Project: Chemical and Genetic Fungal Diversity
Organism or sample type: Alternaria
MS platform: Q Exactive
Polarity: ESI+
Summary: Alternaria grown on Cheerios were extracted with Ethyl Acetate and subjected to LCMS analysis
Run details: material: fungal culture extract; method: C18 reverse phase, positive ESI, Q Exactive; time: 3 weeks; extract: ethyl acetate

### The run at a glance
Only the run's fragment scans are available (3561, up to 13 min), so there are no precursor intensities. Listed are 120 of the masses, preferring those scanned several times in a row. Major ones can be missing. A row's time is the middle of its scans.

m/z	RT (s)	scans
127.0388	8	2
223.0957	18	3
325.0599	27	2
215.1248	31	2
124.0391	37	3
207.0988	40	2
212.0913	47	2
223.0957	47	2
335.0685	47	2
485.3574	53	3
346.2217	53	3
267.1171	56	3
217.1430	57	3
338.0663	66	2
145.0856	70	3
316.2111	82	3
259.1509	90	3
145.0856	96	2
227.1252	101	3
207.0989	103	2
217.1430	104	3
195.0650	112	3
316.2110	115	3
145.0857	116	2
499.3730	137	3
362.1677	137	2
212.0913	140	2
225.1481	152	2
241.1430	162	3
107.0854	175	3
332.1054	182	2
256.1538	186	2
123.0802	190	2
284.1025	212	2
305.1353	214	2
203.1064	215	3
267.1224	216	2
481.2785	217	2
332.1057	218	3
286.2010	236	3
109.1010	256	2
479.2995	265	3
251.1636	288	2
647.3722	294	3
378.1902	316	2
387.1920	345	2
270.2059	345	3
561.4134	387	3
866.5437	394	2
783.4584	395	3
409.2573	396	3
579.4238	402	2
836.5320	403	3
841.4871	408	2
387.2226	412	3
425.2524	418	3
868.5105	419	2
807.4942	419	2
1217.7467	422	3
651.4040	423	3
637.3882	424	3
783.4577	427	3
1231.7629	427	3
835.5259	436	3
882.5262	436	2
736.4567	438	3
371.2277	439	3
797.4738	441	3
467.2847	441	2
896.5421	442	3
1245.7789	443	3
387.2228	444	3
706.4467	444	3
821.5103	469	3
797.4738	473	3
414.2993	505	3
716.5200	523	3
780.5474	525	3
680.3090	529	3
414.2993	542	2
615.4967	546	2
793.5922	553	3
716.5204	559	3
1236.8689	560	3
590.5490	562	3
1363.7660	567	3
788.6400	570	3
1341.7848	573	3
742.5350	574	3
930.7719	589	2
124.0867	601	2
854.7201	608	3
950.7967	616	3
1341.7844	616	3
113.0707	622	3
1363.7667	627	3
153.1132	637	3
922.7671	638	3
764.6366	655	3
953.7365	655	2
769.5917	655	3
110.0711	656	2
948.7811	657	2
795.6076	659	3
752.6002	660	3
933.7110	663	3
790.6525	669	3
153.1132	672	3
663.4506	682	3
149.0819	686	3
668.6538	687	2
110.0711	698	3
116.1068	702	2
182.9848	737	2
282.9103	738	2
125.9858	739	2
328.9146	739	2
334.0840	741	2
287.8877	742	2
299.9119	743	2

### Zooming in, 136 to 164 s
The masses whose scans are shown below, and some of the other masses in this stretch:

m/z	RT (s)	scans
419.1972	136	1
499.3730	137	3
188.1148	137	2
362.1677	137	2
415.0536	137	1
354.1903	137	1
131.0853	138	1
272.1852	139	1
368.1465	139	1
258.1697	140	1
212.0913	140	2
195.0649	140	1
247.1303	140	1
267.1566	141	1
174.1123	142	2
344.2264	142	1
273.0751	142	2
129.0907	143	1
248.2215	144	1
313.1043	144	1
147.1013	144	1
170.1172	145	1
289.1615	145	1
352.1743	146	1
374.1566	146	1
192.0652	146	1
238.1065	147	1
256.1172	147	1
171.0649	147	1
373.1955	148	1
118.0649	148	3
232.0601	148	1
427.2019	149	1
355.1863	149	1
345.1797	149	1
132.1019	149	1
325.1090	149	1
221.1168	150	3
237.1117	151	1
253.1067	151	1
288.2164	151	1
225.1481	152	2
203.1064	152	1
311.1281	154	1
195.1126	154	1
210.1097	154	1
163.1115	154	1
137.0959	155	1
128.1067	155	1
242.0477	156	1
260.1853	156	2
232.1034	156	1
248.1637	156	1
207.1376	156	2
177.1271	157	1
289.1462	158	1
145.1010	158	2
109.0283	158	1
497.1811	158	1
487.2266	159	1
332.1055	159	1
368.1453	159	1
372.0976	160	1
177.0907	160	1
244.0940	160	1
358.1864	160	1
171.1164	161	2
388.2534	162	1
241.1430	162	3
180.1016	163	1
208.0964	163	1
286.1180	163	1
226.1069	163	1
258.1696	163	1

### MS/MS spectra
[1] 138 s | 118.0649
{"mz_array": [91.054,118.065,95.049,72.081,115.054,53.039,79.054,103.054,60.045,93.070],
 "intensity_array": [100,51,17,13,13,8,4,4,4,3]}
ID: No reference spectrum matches. Ranked ion formulas (unconfirmed): C8H8N+, score 0.89. Assuming C8H8N+: assigned product ions: 91.054 C7H7+, 79.054 C6H7+, 53.039 C4H5+. Mass differences fit HCN to 91.054.

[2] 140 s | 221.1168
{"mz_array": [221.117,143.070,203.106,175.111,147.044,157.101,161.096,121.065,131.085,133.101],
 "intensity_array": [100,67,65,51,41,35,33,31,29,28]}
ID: The ion is C13H17O3+. Estimated probability 0.99.
Fragment ions: 121.065 C8H9O+ loss of C5H8O2 | 131.085 C10H11+ loss of C3H6O3 | 133.101 C10H13+ loss of C3H4O3 | 143.070 C7H11O3+ loss of C6H6 | 147.044 C9H7O2+ loss of C4H10O | 157.101 C12H13+ loss of CH2O2 + H2O | 161.096 C11H13O+ loss of C2H4O2 | 175.111 C12H15O+ loss of CH2O2 | 203.106 C13H15O2+ loss of H2O | 221.117 precursor

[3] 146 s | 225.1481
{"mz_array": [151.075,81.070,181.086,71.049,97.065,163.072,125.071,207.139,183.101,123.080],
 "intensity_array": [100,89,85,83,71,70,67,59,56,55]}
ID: Ion C13H21O3+, likely [M+H]+ of C13H20O3; structure open. Estimated probability 0.92.
Fragment ions: 71.049 C4H7O+ loss of C9H14O2 | 81.070 C6H9+ loss of C7H12O3 | 97.065 C6H9O+ loss of C7H12O2 | 123.080 C8H11O+ loss of C5H10O2 | 151.075 C9H11O2+ loss of C4H10O | 181.086 C10H13O3+ loss of C3H8 | 183.101 C10H15O3+ loss of C3H6 | 207.139 C13H19O2+ loss of H2O

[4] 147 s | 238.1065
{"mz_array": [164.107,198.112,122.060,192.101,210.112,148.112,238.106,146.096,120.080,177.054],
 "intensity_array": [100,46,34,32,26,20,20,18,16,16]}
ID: The ion is C12H16NO4+. Estimated probability 0.98.
Fragment ions: 120.080 C8H10N+ loss of C4H6O4 | 122.060 C7H8NO+ loss of C5H8O3 | 146.096 C10H12N+ loss of C2H4O4 | 148.112 C10H14N+ loss of C2H2O4 | 164.107 C10H14NO+ loss of C2H2O3 | 177.054 C10H9O3+ loss of C2H7NO | 192.101 C11H14NO2+ loss of CH2O2 | 210.112 C11H16NO3+ loss of CO | 238.106 precursor

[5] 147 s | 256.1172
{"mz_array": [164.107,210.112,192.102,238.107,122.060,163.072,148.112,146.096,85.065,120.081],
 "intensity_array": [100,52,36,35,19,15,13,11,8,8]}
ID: Ion C12H18NO5+, likely [M+H]+ of C12H17NO5; structure open. Estimated probability 0.97.
Possible structures for C12H17NO5 [M+H]+ (probability): O=Cc1ccc(CO)n1CCCCC(O)C(=O)O (in silico): 15% | something else: 85%
Fragment ions: 85.065 C5H9O+ loss of C7H9NO4 | 120.081 C8H10N+ loss of C4H8O5 | 122.060 C7H8NO+ loss of C5H10O4 | 146.096 C10H12N+ loss of C2H6O5 | 148.112 C10H14N+ loss of C2H4O5 | 164.107 C10H14NO+ loss of C2H4O4 | 192.102 C11H14NO2+ loss of CH2O2 + H2O | 210.112 C11H16NO3+ loss of CH2O2 | 238.107 C12H16NO4+ loss of H2O

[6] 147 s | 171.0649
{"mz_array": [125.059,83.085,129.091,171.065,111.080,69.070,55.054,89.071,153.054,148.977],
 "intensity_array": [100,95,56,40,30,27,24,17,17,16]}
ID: Ion C8H11O4+, likely [M+H]+ of C8H10O4; structure open. Estimated probability 0.93.
Possible structures for C8H10O4 [M+H]+ (probability): Penicillic acid, C=C(C)C(=O)C(=CC(=O)O)OC: 14% | 5-hydroxy-4-methoxy-5-prop-1-en-2-ylfuran-2-one, C=C(C)C1(O)OC(=O)C=C1OC: 6% | something else: 80%
Fragment ions: 55.054 C4H7+ loss of C4H4O4 | 69.070 C5H9+ loss of C3H2O4 | 83.085 C6H11+ loss of C2O4 | 125.059 C7H9O2+ loss of CH2O2 | 153.054 C8H9O3+ loss of H2O | 171.065 precursor

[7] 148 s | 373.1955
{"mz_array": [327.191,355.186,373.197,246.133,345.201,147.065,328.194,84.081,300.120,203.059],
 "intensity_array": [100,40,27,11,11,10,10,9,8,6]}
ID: Ion C17H29N2O7+, likely [M+H]+ of C17H28N2O7; structure open. Estimated probability 0.92.
Fragment ions: 84.081 C5H10N+ | 147.065 C6H11O4+ | 246.133 C11H20NO5+ loss of C6H9NO2 | 327.191 C16H27N2O5+ loss of CH2O2 | 345.201 C16H29N2O6+ loss of CO | 355.186 C17H27N2O6+ loss of H2O | 373.197 precursor

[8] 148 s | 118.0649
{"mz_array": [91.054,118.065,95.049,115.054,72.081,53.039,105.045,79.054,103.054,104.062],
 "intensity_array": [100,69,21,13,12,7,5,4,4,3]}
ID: The ion is C8H8N+. Estimated probability 1.00.
Fragment ions: 53.039 C4H5+ loss of C4H3N | 79.054 C6H7+ loss of C2HN | 91.054 C7H7+ loss of HCN | 118.065 precursor

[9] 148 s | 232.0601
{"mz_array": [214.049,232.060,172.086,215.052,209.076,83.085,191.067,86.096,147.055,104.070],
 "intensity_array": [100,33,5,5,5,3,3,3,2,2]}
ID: Best ion formula, uncertain: C12H10NO4+. Estimated probability 0.65.
Fragment ions: 214.049 C12H8NO3+ loss of H2O | 232.060 precursor

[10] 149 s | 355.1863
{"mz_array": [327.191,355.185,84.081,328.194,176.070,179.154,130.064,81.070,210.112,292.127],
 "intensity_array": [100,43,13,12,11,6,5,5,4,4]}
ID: Elutes with scan 7, and together they fit one molecule, C17H28N2O7, as [M+H]+ there and [M+H-H2O]+ here. The ion is then C17H27N2O6+.
Fragment ions: 81.070 C6H9+ | 84.081 C5H10N+ | 130.064 C9H8N+ | 176.070 C10H10NO2+ loss of C7H17NO4 | 179.154 C11H19N2+ loss of C6H8O6 | 210.112 C11H16NO3+ loss of C6H11NO3 | 327.191 C16H27N2O5+ loss of CO | 355.185 precursor

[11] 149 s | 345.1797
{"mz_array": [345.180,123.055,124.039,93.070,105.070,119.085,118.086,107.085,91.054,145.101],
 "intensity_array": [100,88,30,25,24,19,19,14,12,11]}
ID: Best ion formula, uncertain: C19H25N2O4+. Estimated probability 0.79.
Fragment ions: 91.054 C7H7+ | 93.070 C7H9+ | 105.070 C8H9+ | 107.085 C8H11+ | 118.086 C5H12NO2+ | 119.085 C9H11+ | 123.055 C6H7N2O+ | 124.039 C6H6NO2+ | 145.101 C11H13+ | 345.180 precursor

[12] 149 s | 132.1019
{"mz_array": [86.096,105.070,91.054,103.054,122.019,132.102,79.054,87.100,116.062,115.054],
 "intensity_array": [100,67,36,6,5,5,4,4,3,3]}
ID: Ion C6H14NO2+, likely [M+H]+ of C6H13NO2; structure open.

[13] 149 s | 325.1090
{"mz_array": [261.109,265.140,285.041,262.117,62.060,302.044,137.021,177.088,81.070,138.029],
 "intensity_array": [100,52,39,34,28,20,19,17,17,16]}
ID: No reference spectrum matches. Formula: undetermined. Low-mass fragments fit 81.070 C6H9+, 62.060 C2H8NO+.

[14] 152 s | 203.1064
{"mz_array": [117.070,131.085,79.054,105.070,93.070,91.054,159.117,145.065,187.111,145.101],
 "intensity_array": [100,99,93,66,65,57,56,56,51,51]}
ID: The ion is C13H15O2+. Estimated probability 0.94.
Fragment ions: 79.054 C6H7+ loss of C7H8O2 | 91.054 C7H7+ loss of C6H8O2 | 93.070 C7H9+ loss of C6H6O2 | 105.070 C8H9+ loss of C5H6O2 | 117.070 C9H9+ loss of C4H6O2 | 131.085 C10H11+ loss of C3H4O2 | 145.065 C10H9O+ loss of C3H6O | 145.101 C11H13+ loss of C2H2O2 | 159.117 C12H15+ loss of CO2

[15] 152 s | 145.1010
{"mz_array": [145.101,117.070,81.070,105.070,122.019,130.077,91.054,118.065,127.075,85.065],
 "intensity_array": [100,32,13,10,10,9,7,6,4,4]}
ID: The ion is C11H13+. Estimated probability 1.00.
Fragment ions: 81.070 C6H9+ loss of C5H4 | 91.054 C7H7+ loss of C4H6 | 105.070 C8H9+ loss of C3H4 | 117.070 C9H9+ loss of C2H4 | 130.077 C10H10+• | 145.101 precursor

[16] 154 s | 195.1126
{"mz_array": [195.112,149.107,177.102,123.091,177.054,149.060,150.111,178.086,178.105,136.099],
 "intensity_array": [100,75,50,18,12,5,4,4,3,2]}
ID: The ion is C10H15N2O2+. Estimated probability 0.99.
Possible structures for C10H14N2O2 [M+H]+ (probability): 3-ethyl-4-(1H-imidazol-5-ylmethyl)oxolan-2-one, CCC1C(=O)OCC1Cc1cnc[nH]1: 11% | Laccarin, CC(O)=C1C(O)=NC2C1=NCCC2C: 7% | 3-(4,5,6,7-tetrahydro-1H-benzimidazol-2-yl)propanoic acid, O=C(O)CCc1nc2c([nH]1)CCCC2: 4% | something else: 78%
Fragment ions: 123.091 C7H11N2+ loss of C3H4O2 | 149.060 C9H9O2+ loss of CH6N2 | 149.107 C9H13N2+ loss of CH2O2 | 177.102 C10H13N2O+ loss of H2O | 178.086 C10H12NO2+ loss of NH3 | 195.112 precursor

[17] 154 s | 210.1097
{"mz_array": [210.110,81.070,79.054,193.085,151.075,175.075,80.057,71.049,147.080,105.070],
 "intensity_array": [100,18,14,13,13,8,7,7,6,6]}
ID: Best ion formula, uncertain: C9H17NNaO3+. Another ion of the same compound would help confirm this. Estimated probability 0.89.
Fragment ions: 71.049 C4H7O+ loss of C5H10NNaO2 | 79.054 C6H7+ | 81.070 C6H9+ loss of C3H8NNaO3 | 105.070 C8H9+ | 151.075 C9H11O2+ | 210.110 precursor

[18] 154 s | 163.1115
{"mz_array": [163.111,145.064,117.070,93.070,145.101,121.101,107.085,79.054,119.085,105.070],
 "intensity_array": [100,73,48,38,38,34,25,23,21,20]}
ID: The ion is C11H15O+. Estimated probability 1.00.
Fragment ions: 79.054 C6H7+ loss of C5H8O | 93.070 C7H9+ loss of C4H6O | 105.070 C8H9+ loss of C3H6O | 107.085 C8H11+ loss of C3H4O | 117.070 C9H9+ loss of C2H6O | 119.085 C9H11+ loss of C2H4O | 145.101 C11H13+ loss of H2O | 163.111 precursor

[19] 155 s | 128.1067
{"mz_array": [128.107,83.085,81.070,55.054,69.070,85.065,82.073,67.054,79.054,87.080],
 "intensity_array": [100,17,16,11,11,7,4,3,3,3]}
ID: The ion is C7H14NO+. Estimated probability 0.99.
Fragment ions: 55.054 C4H7+ loss of C3H7NO | 67.054 C5H7+ loss of C2H7NO | 69.070 C5H9+ loss of C2H5NO | 79.054 C6H7+ | 81.070 C6H9+ loss of CH5NO | 83.085 C6H11+ loss of CH3NO | 85.065 C5H9O+ loss of C2H5N | 87.080 C5H11O+ loss of C2H3N | 128.107 precursor

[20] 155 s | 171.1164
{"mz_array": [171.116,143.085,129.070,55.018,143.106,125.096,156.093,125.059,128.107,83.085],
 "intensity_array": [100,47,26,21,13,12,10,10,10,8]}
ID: Best ion formula, uncertain: C13H15+. Estimated probability 0.79.
Fragment ions: 83.085 C6H11+ loss of C7H4 | 129.070 C10H9+ loss of C3H6 | 143.085 C11H11+ loss of C2H4 | 156.093 C12H12+• | 171.116 precursor

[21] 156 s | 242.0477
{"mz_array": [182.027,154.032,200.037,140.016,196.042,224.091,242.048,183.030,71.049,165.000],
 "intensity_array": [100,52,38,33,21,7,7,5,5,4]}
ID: Ion C10H12NO4S+, likely [M+H]+ of C10H11NO4S; structure open. Estimated probability 0.97.
Possible structures for C10H11NO4S [M+H]+ (probability): 2-(5-acetamido-2-hydroxyphenyl)sulfanylacetic acid, CC(=O)Nc1ccc(O)c(SCC(=O)O)c1: 15% | CC(=O)Nc1cc(SCC(=O)O)ccc1O (in silico): 9% | something else: 76%
Fragment ions: 71.049 C4H7O+ loss of C6H5NO3S | 140.016 C6H6NOS+ loss of C4H6O3 | 154.032 C7H8NOS+ loss of C3H4O3 | 165.000 C8H5O2S+ loss of C2H7NO2 | 182.027 C8H8NO2S+ loss of C2H4O2 | 196.042 C9H10NO2S+ loss of CH2O2 | 200.037 C8H10NO3S+ loss of C2H2O | 242.048 precursor

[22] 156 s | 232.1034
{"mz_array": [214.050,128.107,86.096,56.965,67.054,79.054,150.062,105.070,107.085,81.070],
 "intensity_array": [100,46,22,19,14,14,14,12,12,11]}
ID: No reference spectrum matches. Formula: undetermined. Low-mass fragments fit 128.107 C7H14NO+.

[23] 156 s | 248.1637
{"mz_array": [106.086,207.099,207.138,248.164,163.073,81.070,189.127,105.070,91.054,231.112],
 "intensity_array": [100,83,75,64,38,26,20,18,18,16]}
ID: The ion is C15H22NO2+. Estimated probability 1.00.
Fragment ions: 81.070 C6H9+ loss of C9H13NO2 | 91.054 C7H7+ loss of C8H15NO2 | 105.070 C8H9+ loss of C7H13NO2 | 106.086 C4H12NO2+ loss of C11H10 | 189.127 C13H17O+ loss of C2H5NO | 207.138 C13H19O2+ loss of C2H3N | 248.164 precursor

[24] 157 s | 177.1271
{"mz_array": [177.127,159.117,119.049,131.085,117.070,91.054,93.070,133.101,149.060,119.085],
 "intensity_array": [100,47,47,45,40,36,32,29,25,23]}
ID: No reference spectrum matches. Formula: undetermined. Mass differences fit H2O to 159.117, C2H6O to 131.085. Low-mass fragments fit 159.117 C12H15+, 133.101 C10H13+, 131.085 C10H11+, 119.085 C9H11+, 117.070 C9H9+, 93.070 C7H9+, 91.054 C7H7+. Possible markers: 91.054 (benzyl or tropylium).

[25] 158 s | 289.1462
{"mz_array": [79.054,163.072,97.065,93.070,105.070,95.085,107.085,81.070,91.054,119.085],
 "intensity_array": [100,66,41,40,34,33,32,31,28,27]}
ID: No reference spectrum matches. Formula: undetermined. Low-mass fragments fit 119.085 C9H11+, 107.085 C8H11+, 105.070 C8H9+, 97.065 C6H9O+, 95.085 C7H11+, 93.070 C7H9+, 91.054 C7H7+, 81.070 C6H9+, 79.054 C6H7+. Possible markers: 91.054 (benzyl or tropylium).

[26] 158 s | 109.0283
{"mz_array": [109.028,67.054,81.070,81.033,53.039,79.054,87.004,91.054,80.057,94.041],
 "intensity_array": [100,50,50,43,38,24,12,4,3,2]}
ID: The ion is C6H5O2+.

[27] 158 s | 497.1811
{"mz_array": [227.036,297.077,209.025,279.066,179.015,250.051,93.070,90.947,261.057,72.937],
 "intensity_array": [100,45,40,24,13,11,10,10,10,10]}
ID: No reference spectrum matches. Formula: undetermined. Low-mass fragments fit 93.070 C7H9+.

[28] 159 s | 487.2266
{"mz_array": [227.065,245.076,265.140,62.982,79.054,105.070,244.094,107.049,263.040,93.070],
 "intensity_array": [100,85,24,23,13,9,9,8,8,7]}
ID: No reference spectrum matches. Formula: undetermined. Low-mass fragments fit 107.049 C7H7O+, 105.070 C8H9+, 93.070 C7H9+, 79.054 C6H7+.

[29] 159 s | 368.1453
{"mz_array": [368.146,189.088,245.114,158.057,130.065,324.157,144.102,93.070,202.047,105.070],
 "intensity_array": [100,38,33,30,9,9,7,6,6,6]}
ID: Ion C19H23NNaO5+, likely [M+Na]+ of C19H23NO5; structure open. Estimated probability 0.92.
Fragment ions: 93.070 C7H9+ | 105.070 C8H9+ | 130.065 C9H8N+ | 144.102 C7H14NO2+ | 158.057 C8H9NNaO+ | 189.088 C10H14NaO2+ loss of C9H9NO3 | 202.047 C9H9NNaO3+ loss of C10H14O2 | 245.114 C13H18NaO3+ loss of C6H5NO2 | 324.157 C18H23NNaO3+ loss of CO2 | 368.146 precursor

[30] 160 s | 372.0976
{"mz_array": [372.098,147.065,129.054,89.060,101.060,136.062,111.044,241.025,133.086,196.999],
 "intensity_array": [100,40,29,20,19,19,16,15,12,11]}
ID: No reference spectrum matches. Ranked ion formulas (unconfirmed): C16H19N3NaO4S+, score 0.19. Low-mass fragments fit 147.065 C6H11O4+, 136.062 C5H6N5+, 133.086 C6H13O3+, 129.054 C6H9O3+, 111.044 C6H7O2+, 101.060 C5H9O2+, 89.060 C4H9O2+. Possible markers: 136.062 (protonated adenine), 133.086 (polyethylene glycol unit), 89.060 (polyethylene glycol unit).

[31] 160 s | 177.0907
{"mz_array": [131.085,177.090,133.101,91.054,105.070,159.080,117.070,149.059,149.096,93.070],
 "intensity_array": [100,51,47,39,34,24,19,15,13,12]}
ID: The ion is C11H13O2+. Estimated probability 1.00.
Fragment ions: 91.054 C7H7+ loss of C4H6O2 | 93.070 C7H9+ loss of C4H4O2 | 105.070 C8H9+ loss of C3H4O2 | 117.070 C9H9+ loss of C2H4O2 | 131.085 C10H11+ loss of CH2O2 | 133.101 C10H13+ loss of CO2 | 149.059 C9H9O2+ loss of C2H4 | 149.096 C10H13O+ loss of CO | 159.080 C11H11O+ loss of H2O | 177.090 precursor

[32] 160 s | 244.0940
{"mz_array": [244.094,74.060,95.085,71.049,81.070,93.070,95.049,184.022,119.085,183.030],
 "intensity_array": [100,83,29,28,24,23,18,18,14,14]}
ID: Ion C12H15NNaO3+, likely [M+Na]+ of C12H15NO3; structure open. A better scan would help confirm this. Estimated probability 0.74.
Fragment ions: 71.049 C4H7O+ loss of C8H8NNaO2 | 74.060 C3H8NO+ loss of C9H7NaO2 | 81.070 C6H9+ loss of C6H6NNaO3 | 93.070 C7H9+ loss of C5H6NNaO3 | 95.049 C6H7O+ loss of C6H8NNaO2 | 95.085 C7H11+ loss of C5H4NNaO3 | 119.085 C9H11+ loss of C3H4NNaO3 | 244.094 precursor

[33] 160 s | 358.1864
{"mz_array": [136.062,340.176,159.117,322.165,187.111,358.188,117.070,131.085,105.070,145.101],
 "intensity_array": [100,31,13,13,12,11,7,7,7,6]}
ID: Best ion formula, uncertain: C18H24N5O3+. Estimated probability 0.65.
Fragment ions: 105.070 C8H9+ | 117.070 C9H9+ | 131.085 C10H11+ | 136.062 C5H6N5+ | 145.101 C11H13+ | 159.117 C12H15+ loss of C6H9N5O3 | 187.111 C13H15O+ loss of C5H9N5O2 | 322.165 C18H20N5O+ loss of 2 H2O | 340.176 C18H22N5O2+ loss of H2O | 358.188 precursor

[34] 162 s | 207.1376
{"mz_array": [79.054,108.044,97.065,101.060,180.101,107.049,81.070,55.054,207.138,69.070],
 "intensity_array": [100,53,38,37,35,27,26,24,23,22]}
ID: This mass peaks at the same time as that of scan 3, and together they fit one molecule, C13H20O3, as [M+H]+ there and [M+H-H2O]+ here. Without that clue: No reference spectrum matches. Formula: undetermined. Low-mass fragments fit 107.049 C7H7O+, 101.060 C5H9O2+, 97.065 C6H9O+, 81.070 C6H9+, 79.054 C6H7+, 69.070 C5H9+, 55.054 C4H7+.

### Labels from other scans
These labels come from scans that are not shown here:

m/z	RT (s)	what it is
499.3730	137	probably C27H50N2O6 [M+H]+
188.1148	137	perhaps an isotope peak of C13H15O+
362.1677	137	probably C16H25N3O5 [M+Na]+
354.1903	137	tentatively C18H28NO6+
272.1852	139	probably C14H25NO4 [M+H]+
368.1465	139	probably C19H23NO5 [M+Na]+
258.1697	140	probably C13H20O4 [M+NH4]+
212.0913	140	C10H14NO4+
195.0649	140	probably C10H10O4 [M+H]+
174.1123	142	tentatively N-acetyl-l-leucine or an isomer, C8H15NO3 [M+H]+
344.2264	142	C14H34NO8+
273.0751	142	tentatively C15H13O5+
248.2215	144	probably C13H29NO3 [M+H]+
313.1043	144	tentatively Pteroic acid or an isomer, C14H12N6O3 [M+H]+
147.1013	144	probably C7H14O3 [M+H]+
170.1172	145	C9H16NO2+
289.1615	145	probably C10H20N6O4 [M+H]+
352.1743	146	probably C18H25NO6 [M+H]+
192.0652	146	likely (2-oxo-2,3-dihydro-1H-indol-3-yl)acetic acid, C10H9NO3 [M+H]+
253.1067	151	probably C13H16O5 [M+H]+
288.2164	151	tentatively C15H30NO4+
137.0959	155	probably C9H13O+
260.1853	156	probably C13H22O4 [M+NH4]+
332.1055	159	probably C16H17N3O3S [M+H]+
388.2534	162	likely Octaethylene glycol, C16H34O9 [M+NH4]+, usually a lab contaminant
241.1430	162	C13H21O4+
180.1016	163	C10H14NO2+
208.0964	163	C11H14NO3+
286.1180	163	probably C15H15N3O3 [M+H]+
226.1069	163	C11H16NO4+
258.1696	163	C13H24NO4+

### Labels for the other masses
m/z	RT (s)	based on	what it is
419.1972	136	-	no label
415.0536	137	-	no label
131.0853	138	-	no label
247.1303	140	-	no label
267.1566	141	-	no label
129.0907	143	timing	probably [M+H-H2O]+ of the molecule that gives 147.1013 (C7H14O3)
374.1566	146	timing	probably [M+Na]+ of the molecule that gives 352.1743 (C18H25NO6)
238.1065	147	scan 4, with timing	probably [M+H-H2O]+ of the molecule that gives 256.1172 (C12H17NO5)
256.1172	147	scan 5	probably C12H17NO5 [M+H]+
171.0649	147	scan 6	probably C8H10O4 [M+H]+
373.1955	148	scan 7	probably C17H28N2O7 [M+H]+
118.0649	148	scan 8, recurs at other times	C8H8N+ (perhaps background, or a peak's tail)
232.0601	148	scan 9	tentatively C12H10NO4+
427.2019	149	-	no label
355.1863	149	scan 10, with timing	probably [M+H-H2O]+ of the molecule that gives 373.1955 (C17H28N2O7)
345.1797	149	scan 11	tentatively C19H25N2O4+
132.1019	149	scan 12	probably C6H13NO2 [M+H]+
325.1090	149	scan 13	no label
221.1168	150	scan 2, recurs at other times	C13H17O3+ (perhaps background, or a peak's tail)
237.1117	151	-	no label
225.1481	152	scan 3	probably C13H20O3 [M+H]+
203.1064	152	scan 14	C13H15O2+
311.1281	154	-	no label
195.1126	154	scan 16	C10H15N2O2+
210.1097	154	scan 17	tentatively C9H17NNaO3+
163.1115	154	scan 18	C11H15O+
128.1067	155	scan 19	C7H14NO+
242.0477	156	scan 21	probably C10H11NO4S [M+H]+
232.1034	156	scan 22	no label
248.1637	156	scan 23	C15H22NO2+
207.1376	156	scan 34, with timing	probably [M+H-H2O]+ of the molecule that gives 225.1481 (C13H20O3)
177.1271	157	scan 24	no label
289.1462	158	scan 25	no label
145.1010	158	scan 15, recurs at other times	C11H13+ (perhaps background, or a peak's tail)
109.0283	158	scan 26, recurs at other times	probably C6H5O2+ (perhaps background, or a peak's tail)
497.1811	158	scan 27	no label
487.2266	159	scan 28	no label
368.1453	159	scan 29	probably C19H23NO5 [M+Na]+
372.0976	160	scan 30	no label
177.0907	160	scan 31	C11H13O2+
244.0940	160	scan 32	probably C12H15NO3 [M+Na]+
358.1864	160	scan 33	tentatively C18H24N5O3+
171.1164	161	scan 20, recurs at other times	tentatively C13H15+ (perhaps background, or a peak's tail)

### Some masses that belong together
- At 144 s, 2 masses probably come from one molecule, C7H14O3: 147.1013 [M+H]+ and 129.0907 [M+H-H2O]+.
- At 146 s, 2 masses probably come from one molecule, C18H25NO6: 352.1743 [M+H]+ and 374.1566 [M+Na]+.
- At 147 s, 2 masses probably come from one molecule, C12H17NO5: 256.1172 [M+H]+ and 238.1065 [M+H-H2O]+.
- At 148 s, 2 masses probably come from one molecule, C17H28N2O7: 373.1955 [M+H]+ and 355.1863 [M+H-H2O]+.
- At 152 s, 2 masses probably come from one molecule, C13H20O3: 225.1481 [M+H]+ and 207.1376 [M+H-H2O]+.